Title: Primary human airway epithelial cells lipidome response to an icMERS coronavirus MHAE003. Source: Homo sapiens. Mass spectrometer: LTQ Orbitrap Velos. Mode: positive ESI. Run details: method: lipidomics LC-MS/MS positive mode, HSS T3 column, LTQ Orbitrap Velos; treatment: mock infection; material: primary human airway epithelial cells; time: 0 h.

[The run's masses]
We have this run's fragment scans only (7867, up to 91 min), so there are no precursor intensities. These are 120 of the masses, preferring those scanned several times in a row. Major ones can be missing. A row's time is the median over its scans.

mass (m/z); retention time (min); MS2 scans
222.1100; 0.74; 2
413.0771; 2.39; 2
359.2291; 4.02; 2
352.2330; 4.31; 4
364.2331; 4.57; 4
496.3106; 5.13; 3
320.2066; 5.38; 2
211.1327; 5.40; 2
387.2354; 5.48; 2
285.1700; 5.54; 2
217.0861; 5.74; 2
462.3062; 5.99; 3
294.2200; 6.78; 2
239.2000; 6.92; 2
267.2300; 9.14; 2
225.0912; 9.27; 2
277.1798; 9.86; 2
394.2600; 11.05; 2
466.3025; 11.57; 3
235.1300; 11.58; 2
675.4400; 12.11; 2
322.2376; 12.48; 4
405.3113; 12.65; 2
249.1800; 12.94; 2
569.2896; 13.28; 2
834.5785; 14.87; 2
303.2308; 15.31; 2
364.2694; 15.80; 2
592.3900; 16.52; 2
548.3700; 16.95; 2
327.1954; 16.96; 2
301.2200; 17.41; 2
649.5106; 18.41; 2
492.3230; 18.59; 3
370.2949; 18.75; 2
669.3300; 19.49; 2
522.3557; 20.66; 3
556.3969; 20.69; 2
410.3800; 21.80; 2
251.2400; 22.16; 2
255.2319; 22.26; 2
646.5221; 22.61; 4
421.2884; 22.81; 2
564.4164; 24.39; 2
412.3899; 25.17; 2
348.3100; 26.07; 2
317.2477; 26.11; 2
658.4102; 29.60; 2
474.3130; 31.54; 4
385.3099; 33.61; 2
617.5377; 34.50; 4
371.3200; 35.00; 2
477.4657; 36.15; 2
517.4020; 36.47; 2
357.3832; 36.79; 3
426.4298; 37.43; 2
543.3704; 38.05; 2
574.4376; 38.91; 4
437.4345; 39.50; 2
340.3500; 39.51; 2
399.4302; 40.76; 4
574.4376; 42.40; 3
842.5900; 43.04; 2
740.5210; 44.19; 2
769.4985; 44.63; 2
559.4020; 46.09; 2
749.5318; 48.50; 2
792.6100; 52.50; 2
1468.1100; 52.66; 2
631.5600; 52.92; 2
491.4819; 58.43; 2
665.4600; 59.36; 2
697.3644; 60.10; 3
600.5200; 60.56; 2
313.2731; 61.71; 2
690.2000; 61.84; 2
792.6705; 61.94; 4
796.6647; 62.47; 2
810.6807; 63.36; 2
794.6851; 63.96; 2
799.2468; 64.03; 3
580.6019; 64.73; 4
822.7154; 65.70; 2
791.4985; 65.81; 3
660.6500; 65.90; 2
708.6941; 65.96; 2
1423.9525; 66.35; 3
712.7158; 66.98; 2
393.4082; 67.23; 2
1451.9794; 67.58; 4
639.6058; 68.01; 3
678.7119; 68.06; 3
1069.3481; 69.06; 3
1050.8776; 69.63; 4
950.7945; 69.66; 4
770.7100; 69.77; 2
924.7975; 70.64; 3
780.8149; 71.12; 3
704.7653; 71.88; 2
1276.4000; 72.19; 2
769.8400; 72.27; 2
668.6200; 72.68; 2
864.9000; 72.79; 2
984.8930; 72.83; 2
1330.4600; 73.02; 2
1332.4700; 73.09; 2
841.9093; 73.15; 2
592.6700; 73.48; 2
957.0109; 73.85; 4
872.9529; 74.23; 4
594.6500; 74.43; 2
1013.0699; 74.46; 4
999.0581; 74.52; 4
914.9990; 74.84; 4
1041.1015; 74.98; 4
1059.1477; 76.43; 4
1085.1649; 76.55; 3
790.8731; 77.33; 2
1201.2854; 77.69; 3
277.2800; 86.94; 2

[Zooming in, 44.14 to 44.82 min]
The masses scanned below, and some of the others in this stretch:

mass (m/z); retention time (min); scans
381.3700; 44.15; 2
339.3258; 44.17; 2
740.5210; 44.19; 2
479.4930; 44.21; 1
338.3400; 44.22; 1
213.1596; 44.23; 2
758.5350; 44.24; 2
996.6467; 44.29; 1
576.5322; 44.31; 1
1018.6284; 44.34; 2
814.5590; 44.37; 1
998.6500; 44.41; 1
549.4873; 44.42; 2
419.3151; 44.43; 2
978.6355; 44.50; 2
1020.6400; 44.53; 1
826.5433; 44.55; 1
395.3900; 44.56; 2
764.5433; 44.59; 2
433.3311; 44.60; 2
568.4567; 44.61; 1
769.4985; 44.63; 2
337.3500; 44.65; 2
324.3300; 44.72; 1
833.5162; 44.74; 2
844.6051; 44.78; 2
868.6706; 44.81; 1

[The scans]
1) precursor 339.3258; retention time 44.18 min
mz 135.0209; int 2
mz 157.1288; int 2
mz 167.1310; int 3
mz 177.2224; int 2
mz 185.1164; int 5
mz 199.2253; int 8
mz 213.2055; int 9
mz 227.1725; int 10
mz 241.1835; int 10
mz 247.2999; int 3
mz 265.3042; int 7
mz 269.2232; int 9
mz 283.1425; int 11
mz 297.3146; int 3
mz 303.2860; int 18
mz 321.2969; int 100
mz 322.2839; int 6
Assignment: Best ion formula, uncertain: C22H43O2+. Much of the strong signal is not assigned to this ion.

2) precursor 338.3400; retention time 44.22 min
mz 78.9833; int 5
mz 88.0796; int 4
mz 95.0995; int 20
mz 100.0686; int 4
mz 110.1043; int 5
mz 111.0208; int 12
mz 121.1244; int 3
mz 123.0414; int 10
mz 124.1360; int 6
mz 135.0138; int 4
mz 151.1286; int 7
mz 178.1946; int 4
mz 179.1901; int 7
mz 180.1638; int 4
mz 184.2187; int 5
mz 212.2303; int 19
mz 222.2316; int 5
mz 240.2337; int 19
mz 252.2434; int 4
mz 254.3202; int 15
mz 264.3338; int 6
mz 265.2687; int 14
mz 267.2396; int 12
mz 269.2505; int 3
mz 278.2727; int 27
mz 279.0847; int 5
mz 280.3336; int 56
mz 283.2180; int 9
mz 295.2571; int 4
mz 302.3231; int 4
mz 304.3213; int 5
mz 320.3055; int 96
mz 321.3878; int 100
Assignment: Best ion formula, uncertain: C22H44NO+. A better scan would help confirm this.

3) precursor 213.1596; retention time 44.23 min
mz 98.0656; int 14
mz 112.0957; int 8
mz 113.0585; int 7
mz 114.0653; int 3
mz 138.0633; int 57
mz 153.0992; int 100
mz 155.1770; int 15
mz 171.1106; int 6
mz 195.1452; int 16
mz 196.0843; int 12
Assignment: Best ion formula, uncertain: C11H21N2O2+. Much of the strong signal is not assigned to this ion.

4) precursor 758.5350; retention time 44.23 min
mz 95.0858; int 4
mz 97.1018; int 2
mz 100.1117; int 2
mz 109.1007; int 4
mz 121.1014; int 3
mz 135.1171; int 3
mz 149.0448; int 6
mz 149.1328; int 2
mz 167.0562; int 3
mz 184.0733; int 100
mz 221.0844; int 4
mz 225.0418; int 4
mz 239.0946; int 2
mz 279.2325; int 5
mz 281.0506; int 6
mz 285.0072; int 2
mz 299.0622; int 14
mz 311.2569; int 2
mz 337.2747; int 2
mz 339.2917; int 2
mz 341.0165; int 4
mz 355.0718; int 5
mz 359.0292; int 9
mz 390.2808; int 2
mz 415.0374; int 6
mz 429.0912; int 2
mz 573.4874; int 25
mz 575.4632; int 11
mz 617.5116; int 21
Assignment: Formula candidates: C41H77NO9P+ 0.20.

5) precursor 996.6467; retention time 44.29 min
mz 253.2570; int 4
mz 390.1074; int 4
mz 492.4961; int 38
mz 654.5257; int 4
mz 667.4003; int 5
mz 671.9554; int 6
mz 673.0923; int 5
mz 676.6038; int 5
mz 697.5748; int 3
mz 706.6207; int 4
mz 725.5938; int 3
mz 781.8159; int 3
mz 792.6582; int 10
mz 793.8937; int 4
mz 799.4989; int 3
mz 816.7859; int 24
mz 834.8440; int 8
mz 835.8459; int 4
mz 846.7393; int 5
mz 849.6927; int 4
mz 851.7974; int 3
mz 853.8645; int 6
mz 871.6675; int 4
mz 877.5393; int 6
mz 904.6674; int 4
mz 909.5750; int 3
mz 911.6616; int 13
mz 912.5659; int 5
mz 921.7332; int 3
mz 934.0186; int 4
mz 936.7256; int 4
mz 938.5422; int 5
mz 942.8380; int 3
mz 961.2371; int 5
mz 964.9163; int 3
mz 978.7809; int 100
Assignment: Best ion formula, uncertain: C50H94NO18+. Another ion of the same compound would help confirm this. Much of the strong signal is not assigned to this ion.

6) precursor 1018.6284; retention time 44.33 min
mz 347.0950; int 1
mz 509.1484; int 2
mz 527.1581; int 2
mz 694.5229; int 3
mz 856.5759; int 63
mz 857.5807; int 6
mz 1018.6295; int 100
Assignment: C50H93NNaO18+; most likely C50H93NO18 as [M+Na]+. No structure assigned. Likely class: Sphingolipids.
Fragment ions: 1018.6295: C50H93NNaO18+ precursor; 856.5759: C44H83NNaO13+; 694.5229: C38H73NNaO8+
Structure candidates for C50H93NO18 [M+Na]+, most likely first: 0.25 CCCCCCCCCCCCCC=CC(O)C(COC1OC(CO)C(OC2OC(CO)C(OC3OC(CO)C(O)C(O)C3O)C(O)C2O)C(O)C1O)NC(=O)CCCCCCCCCCCCC; 0.09 iGb3Cer d18:1/14:0, CCCCCCCCCCCCCC=CC(O)C(COC1OC(CO)C(OC2OC(CO)C(O)C(OC3OC(CO)C(O)C(O)C3O)C2O)C(O)C1O)NC(=O)CCCCCCCCCCCCC; 0.04 CCCCCCCCCCCCC=CC(O)C(COC1OC(CO)C(OC2OC(CO)C(OC3OC(CO)C(O)C(O)C3O)C(O)C2O)C(O)C1O)NC(=O)CCCCCCCCCCCCCC; 0.04 CCCCCCCCCCCC=CC(O)C(COC1OC(CO)C(OC2OC(CO)C(OC3OC(CO)C(O)C(O)C3O)C(O)C2O)C(O)C1O)NC(=O)CCCCCCCCCCCCCCC; 0.03 CCCCCCCCCCCCCCCC=CC(O)C(COC1OC(CO)C(OC2OC(CO)C(OC3OC(CO)C(O)C(O)C3O)C(O)C2O)C(O)C1O)NC(=O)CCCCCCCCCCC; 0.55 not listed

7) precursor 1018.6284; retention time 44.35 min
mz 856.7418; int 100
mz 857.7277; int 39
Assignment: Best ion formula, uncertain: C50H93NNaO18+. A better scan would help confirm this.

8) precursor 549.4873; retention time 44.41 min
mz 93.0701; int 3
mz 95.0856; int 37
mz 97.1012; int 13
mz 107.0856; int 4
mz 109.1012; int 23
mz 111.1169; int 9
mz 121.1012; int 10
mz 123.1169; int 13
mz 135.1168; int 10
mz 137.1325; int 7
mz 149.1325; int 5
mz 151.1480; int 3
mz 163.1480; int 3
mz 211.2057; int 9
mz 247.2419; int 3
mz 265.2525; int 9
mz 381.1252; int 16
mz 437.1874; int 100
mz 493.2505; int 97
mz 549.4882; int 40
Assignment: Best ion formula, uncertain: C35H65O4+. Much of the strong signal is not assigned to this ion.

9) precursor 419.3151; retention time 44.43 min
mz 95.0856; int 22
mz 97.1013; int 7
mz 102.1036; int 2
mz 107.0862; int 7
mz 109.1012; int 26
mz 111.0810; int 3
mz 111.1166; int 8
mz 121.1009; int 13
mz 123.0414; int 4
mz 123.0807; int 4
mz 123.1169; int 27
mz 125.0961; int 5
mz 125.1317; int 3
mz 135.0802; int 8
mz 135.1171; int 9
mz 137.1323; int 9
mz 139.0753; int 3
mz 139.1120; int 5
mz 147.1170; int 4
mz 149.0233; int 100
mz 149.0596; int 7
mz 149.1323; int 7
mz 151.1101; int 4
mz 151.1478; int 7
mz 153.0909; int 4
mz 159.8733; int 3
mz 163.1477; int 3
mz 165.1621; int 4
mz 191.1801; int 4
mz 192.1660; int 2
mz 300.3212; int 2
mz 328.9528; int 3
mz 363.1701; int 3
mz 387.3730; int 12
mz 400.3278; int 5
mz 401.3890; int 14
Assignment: C26H43O4+; most likely C26H42O4 as [M+H]+. No structure assigned. Likely class: Benzene and substituted derivatives.
Fragment ions: 191.1801: C14H23+; 151.1478: C11H19+; 149.1323: C11H17+; 149.0596: C9H9O2+; 149.0233: C8H5O3+; 147.1170: C11H15+; 139.1120: C9H15O+; 137.1323: C10H17+; 135.1171: C10H15+; 135.0802: C9H11O+; 125.0961: C8H13O+; 123.1169: C9H15+; 123.0807: C8H11O+; 121.1009: C9H13+; 111.1166: C8H15+; 109.1012: C8H13+; 107.0862: C8H11+; 97.1013: C7H13+; 95.0856: C7H11+
Structure candidates for C26H42O4 [M+H]+, most likely first: 0.24 Diisononyl phthalate, CC(C)CCCCCCOC(=O)c1ccccc1C(=O)OCCCCCCC(C)C; 0.07 2-(16-methylheptadecoxycarbonyl)benzoic acid, CC(C)CCCCCCCCCCCCCCCOC(=O)c1ccccc1C(=O)O; 0.06 2-octadecoxycarbonylbenzoic acid, CCCCCCCCCCCCCCCCCCOC(=O)c1ccccc1C(=O)O; 0.04 Octyl decyl phthalate, CCCCCCCCCCOC(=O)c1ccccc1C(=O)OCCCCCCCC; 0.03 bis(2,3-dimethylheptan-2-yl) benzene-1,2-dicarboxylate, CCCCC(C)C(C)(C)OC(=O)c1ccccc1C(=O)OC(C)(C)C(C)CCCC; 0.56 not listed

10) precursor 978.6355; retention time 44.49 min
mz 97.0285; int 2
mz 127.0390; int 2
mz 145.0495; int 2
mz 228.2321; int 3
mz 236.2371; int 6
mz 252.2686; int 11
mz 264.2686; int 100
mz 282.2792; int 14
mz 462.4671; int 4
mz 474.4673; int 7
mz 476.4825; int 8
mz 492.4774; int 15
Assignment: C50H92NO17+; most likely C50H93NO18 as [M+H-H2O]+. No structure assigned. Likely class: Sphingolipids.
Fragment ions: 492.4774: C32H62NO2+; 476.4825: C32H62NO+; 474.4673: C32H60NO+; 282.2792: C18H36NO+; 264.2686: C18H34N+; 252.2686: C17H34N+; 236.2371: C16H30N+
Structure candidates for C50H93NO18 [M+H-H2O]+, most likely first: 0.24 CCCCCCCCCCCCCC=CC(O)C(COC1OC(CO)C(OC2OC(CO)C(OC3OC(CO)C(O)C(O)C3O)C(O)C2O)C(O)C1O)NC(=O)CCCCCCCCCCCCC; 0.14 iGb3Cer d18:1/14:0, CCCCCCCCCCCCCC=CC(O)C(COC1OC(CO)C(OC2OC(CO)C(O)C(OC3OC(CO)C(O)C(O)C3O)C2O)C(O)C1O)NC(=O)CCCCCCCCCCCCC; 0.62 not listed

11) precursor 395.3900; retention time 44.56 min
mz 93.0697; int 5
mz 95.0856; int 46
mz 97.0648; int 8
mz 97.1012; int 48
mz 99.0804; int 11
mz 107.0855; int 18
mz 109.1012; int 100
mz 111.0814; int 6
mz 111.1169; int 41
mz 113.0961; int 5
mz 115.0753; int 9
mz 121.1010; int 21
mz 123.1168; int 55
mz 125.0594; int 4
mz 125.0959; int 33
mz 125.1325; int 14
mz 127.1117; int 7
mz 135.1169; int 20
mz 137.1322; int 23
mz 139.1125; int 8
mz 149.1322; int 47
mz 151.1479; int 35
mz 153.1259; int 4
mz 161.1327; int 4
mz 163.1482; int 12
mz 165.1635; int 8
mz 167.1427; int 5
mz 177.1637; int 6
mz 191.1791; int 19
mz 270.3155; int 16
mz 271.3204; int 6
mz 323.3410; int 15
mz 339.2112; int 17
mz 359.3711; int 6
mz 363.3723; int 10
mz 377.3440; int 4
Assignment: C26H51O2+; most likely C26H50O2 as [M+H]+. No structure assigned.
Fragment ions: 191.1791: C14H23+; 177.1637: C13H21+; 167.1427: C11H19O+; 165.1635: C12H21+; 163.1482: C12H19+; 151.1479: C11H19+; 149.1322: C11H17+; 139.1125: C9H15O+; 137.1322: C10H17+; 135.1169: C10H15+; 127.1117: C8H15O+; 125.1325: C9H17+; 125.0959: C8H13O+; 123.1168: C9H15+; 121.1010: C9H13+; 115.0753: C6H11O2+; 113.0961: C7H13O+; 111.1169: C8H15+; 111.0814: C7H11O+; 109.1012: C8H13+; 107.0855: C8H11+; 99.0804: C6H11O+; 97.1012: C7H13+; 97.0648: C6H9O+; 95.0856: C7H11+; 93.0697: C7H9+

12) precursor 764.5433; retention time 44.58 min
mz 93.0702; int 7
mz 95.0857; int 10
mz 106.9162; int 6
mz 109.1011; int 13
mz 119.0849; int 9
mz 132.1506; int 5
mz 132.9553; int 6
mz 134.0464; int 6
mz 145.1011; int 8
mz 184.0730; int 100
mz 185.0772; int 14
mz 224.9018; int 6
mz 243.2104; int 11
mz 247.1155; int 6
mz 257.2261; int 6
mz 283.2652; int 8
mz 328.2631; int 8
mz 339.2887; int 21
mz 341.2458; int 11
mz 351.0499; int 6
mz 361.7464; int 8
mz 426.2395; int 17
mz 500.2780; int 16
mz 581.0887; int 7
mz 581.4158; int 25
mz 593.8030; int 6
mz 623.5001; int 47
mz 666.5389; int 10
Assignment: Tentatively the lipid PS 34:0 (C40H78NO10P, [M+H]+).
Fragment ions: 666.5389: C36H77NO7P+ loss of C4H2O3; 623.5001: C34H72O7P+; 581.4158: C30H62O8P+; 339.2887: C21H39O3+; 328.2631: C22H34NO+; 283.2652: C18H35O2+; 257.2261: C19H29+; 243.2104: C18H27+; 184.0730: C5H15NO4P+; 145.1011: C11H13+; 119.0849: C9H11+; 109.1011: C8H13+; 95.0857: C7H11+; 93.0702: C7H9+

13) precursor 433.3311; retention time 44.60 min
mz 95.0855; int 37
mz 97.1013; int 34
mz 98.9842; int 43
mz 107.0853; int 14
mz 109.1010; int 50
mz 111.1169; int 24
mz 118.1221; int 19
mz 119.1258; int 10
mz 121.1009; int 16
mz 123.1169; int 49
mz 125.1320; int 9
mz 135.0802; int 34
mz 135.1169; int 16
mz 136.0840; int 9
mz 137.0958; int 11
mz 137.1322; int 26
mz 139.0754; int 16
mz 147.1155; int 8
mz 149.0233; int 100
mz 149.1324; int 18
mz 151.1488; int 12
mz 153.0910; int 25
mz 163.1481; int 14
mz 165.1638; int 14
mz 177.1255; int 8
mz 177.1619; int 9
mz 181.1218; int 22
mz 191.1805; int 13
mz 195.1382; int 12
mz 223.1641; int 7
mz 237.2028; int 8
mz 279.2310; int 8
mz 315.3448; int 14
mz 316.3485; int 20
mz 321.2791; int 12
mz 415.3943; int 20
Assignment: Best ion formula, uncertain: C27H45O4+.
Fragment ions: 321.2791: C21H37O2+; 279.2310: C18H31O2+; 195.1382: C12H19O2+; 191.1805: C14H23+; 181.1218: C11H17O2+; 165.1638: C12H21+; 163.1481: C12H19+; 153.0910: C9H13O2+; 151.1488: C11H19+; 149.1324: C11H17+; 149.0233: C8H5O3+; 139.0754: C8H11O2+; 137.1322: C10H17+; 137.0958: C9H13O+; 135.1169: C10H15+; 135.0802: C9H11O+; 125.1320: C9H17+; 123.1169: C9H15+; 121.1009: C9H13+; 111.1169: C8H15+; 109.1010: C8H13+; 107.0853: C8H11+; 97.1013: C7H13+; 95.0855: C7H11+

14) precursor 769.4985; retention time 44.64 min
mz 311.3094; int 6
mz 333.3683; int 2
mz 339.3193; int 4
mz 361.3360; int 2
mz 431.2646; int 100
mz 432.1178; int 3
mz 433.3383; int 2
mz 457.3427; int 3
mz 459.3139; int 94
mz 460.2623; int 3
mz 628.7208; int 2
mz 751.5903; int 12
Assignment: Best ion formula, uncertain: C40H75NaO10P+. Another ion of the same compound would help confirm this.

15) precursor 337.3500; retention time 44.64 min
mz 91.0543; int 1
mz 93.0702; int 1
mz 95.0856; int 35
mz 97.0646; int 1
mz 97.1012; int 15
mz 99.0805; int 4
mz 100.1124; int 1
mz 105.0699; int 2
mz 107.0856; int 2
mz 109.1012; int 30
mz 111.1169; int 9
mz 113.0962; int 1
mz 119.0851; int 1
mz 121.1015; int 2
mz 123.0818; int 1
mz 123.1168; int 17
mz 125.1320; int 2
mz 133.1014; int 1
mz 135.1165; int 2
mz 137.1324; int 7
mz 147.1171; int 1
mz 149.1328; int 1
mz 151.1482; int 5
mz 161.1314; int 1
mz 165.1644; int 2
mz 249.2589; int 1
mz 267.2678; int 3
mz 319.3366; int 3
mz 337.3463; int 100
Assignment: Fragments with one fitting formula: 137.1324 C10H17+, 125.1320 C9H17+, 123.1168 C9H15+, 121.1015 C9H13+, 111.1169 C8H15+, 109.1012 C8H13+, 97.1012 C7H13+, 95.0856 C7H11+.

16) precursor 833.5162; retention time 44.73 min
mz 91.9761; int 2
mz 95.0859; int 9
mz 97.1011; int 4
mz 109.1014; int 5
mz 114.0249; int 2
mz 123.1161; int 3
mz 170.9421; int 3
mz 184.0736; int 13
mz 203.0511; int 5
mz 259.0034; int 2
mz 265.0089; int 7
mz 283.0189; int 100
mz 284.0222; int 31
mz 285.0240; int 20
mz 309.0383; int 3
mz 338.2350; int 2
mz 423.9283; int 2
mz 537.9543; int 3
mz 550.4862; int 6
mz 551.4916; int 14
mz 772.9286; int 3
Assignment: Best ion formula, uncertain: C41H79NaO13P+. Likely class: Glycerophospholipids.
Fragment ions: 283.0189: C6H13NaO9P+; 203.0511: C6H12NaO6+; 109.1014: C8H13+; 97.1011: C7H13+; 95.0859: C7H11+

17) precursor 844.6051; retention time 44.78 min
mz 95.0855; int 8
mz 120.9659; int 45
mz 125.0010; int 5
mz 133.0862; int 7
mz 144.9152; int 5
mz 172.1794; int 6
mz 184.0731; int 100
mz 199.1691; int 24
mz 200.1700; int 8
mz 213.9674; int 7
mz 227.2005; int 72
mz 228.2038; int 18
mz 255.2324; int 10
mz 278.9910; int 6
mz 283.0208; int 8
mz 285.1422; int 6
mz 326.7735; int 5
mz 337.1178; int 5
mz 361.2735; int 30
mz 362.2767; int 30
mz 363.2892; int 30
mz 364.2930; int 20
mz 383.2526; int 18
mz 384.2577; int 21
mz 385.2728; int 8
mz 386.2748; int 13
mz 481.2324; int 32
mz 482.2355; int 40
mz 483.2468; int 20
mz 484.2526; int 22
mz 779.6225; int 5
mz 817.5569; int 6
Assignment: Tentatively the lipid PS 40:2 (C46H86NO10P, [M+H]+).
Fragment ions: 363.2892: C23H39O3+; 361.2735: C23H37O3+; 337.1178: C17H22O5P+; 283.0208: C8H12O9P+; 255.2324: C16H31O2+; 227.2005: C14H27O2+; 199.1691: C12H23O2+; 184.0731: C5H15NO4P+; 95.0855: C7H11+

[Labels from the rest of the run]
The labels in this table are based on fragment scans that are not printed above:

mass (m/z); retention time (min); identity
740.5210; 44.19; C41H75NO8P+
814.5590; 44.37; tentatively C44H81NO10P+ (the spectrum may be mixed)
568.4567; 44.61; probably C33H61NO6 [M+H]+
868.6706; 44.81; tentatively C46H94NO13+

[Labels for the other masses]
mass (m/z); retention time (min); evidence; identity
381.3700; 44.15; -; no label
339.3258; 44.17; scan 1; tentatively C22H43O2+ (the spectrum may be mixed)
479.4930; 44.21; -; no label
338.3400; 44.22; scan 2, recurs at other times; tentatively C22H44NO+ (perhaps background, or a peak's tail)
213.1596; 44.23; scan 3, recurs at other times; tentatively C11H21N2O2+ (the spectrum may be mixed) (perhaps background, or a peak's tail)
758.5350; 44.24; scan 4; no label
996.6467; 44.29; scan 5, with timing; probably [M+H]+ of the molecule that gives 1018.6284 (C50H93NO18)
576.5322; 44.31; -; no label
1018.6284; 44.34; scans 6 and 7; probably C50H93NO18 [M+Na]+
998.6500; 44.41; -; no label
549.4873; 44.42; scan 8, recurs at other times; tentatively C35H65O4+ (the spectrum may be mixed) (perhaps background, or a peak's tail)
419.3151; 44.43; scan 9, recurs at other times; probably C26H42O4 [M+H]+ (perhaps background, or a peak's tail)
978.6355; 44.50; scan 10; probably C50H93NO18 [M+H-H2O]+
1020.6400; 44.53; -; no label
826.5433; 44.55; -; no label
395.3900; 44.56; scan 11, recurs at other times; probably C26H50O2 [M+H]+ (perhaps background, or a peak's tail)
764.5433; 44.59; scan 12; tentatively PS 34:0, C40H78NO10P [M+H]+
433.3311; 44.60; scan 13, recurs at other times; tentatively C27H45O4+ (perhaps background, or a peak's tail)
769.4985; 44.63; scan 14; tentatively C40H75NaO10P+
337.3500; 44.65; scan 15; no label
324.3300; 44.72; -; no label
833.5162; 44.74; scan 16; tentatively C41H79NaO13P+
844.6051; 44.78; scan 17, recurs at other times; tentatively PS 40:2, C46H86NO10P [M+H]+ (perhaps background, or a peak's tail)

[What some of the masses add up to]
- At 44.34 min, 2 masses probably come from one molecule, C50H93NO18: 1018.6284 [M+Na]+ and 996.6467 [M+H]+.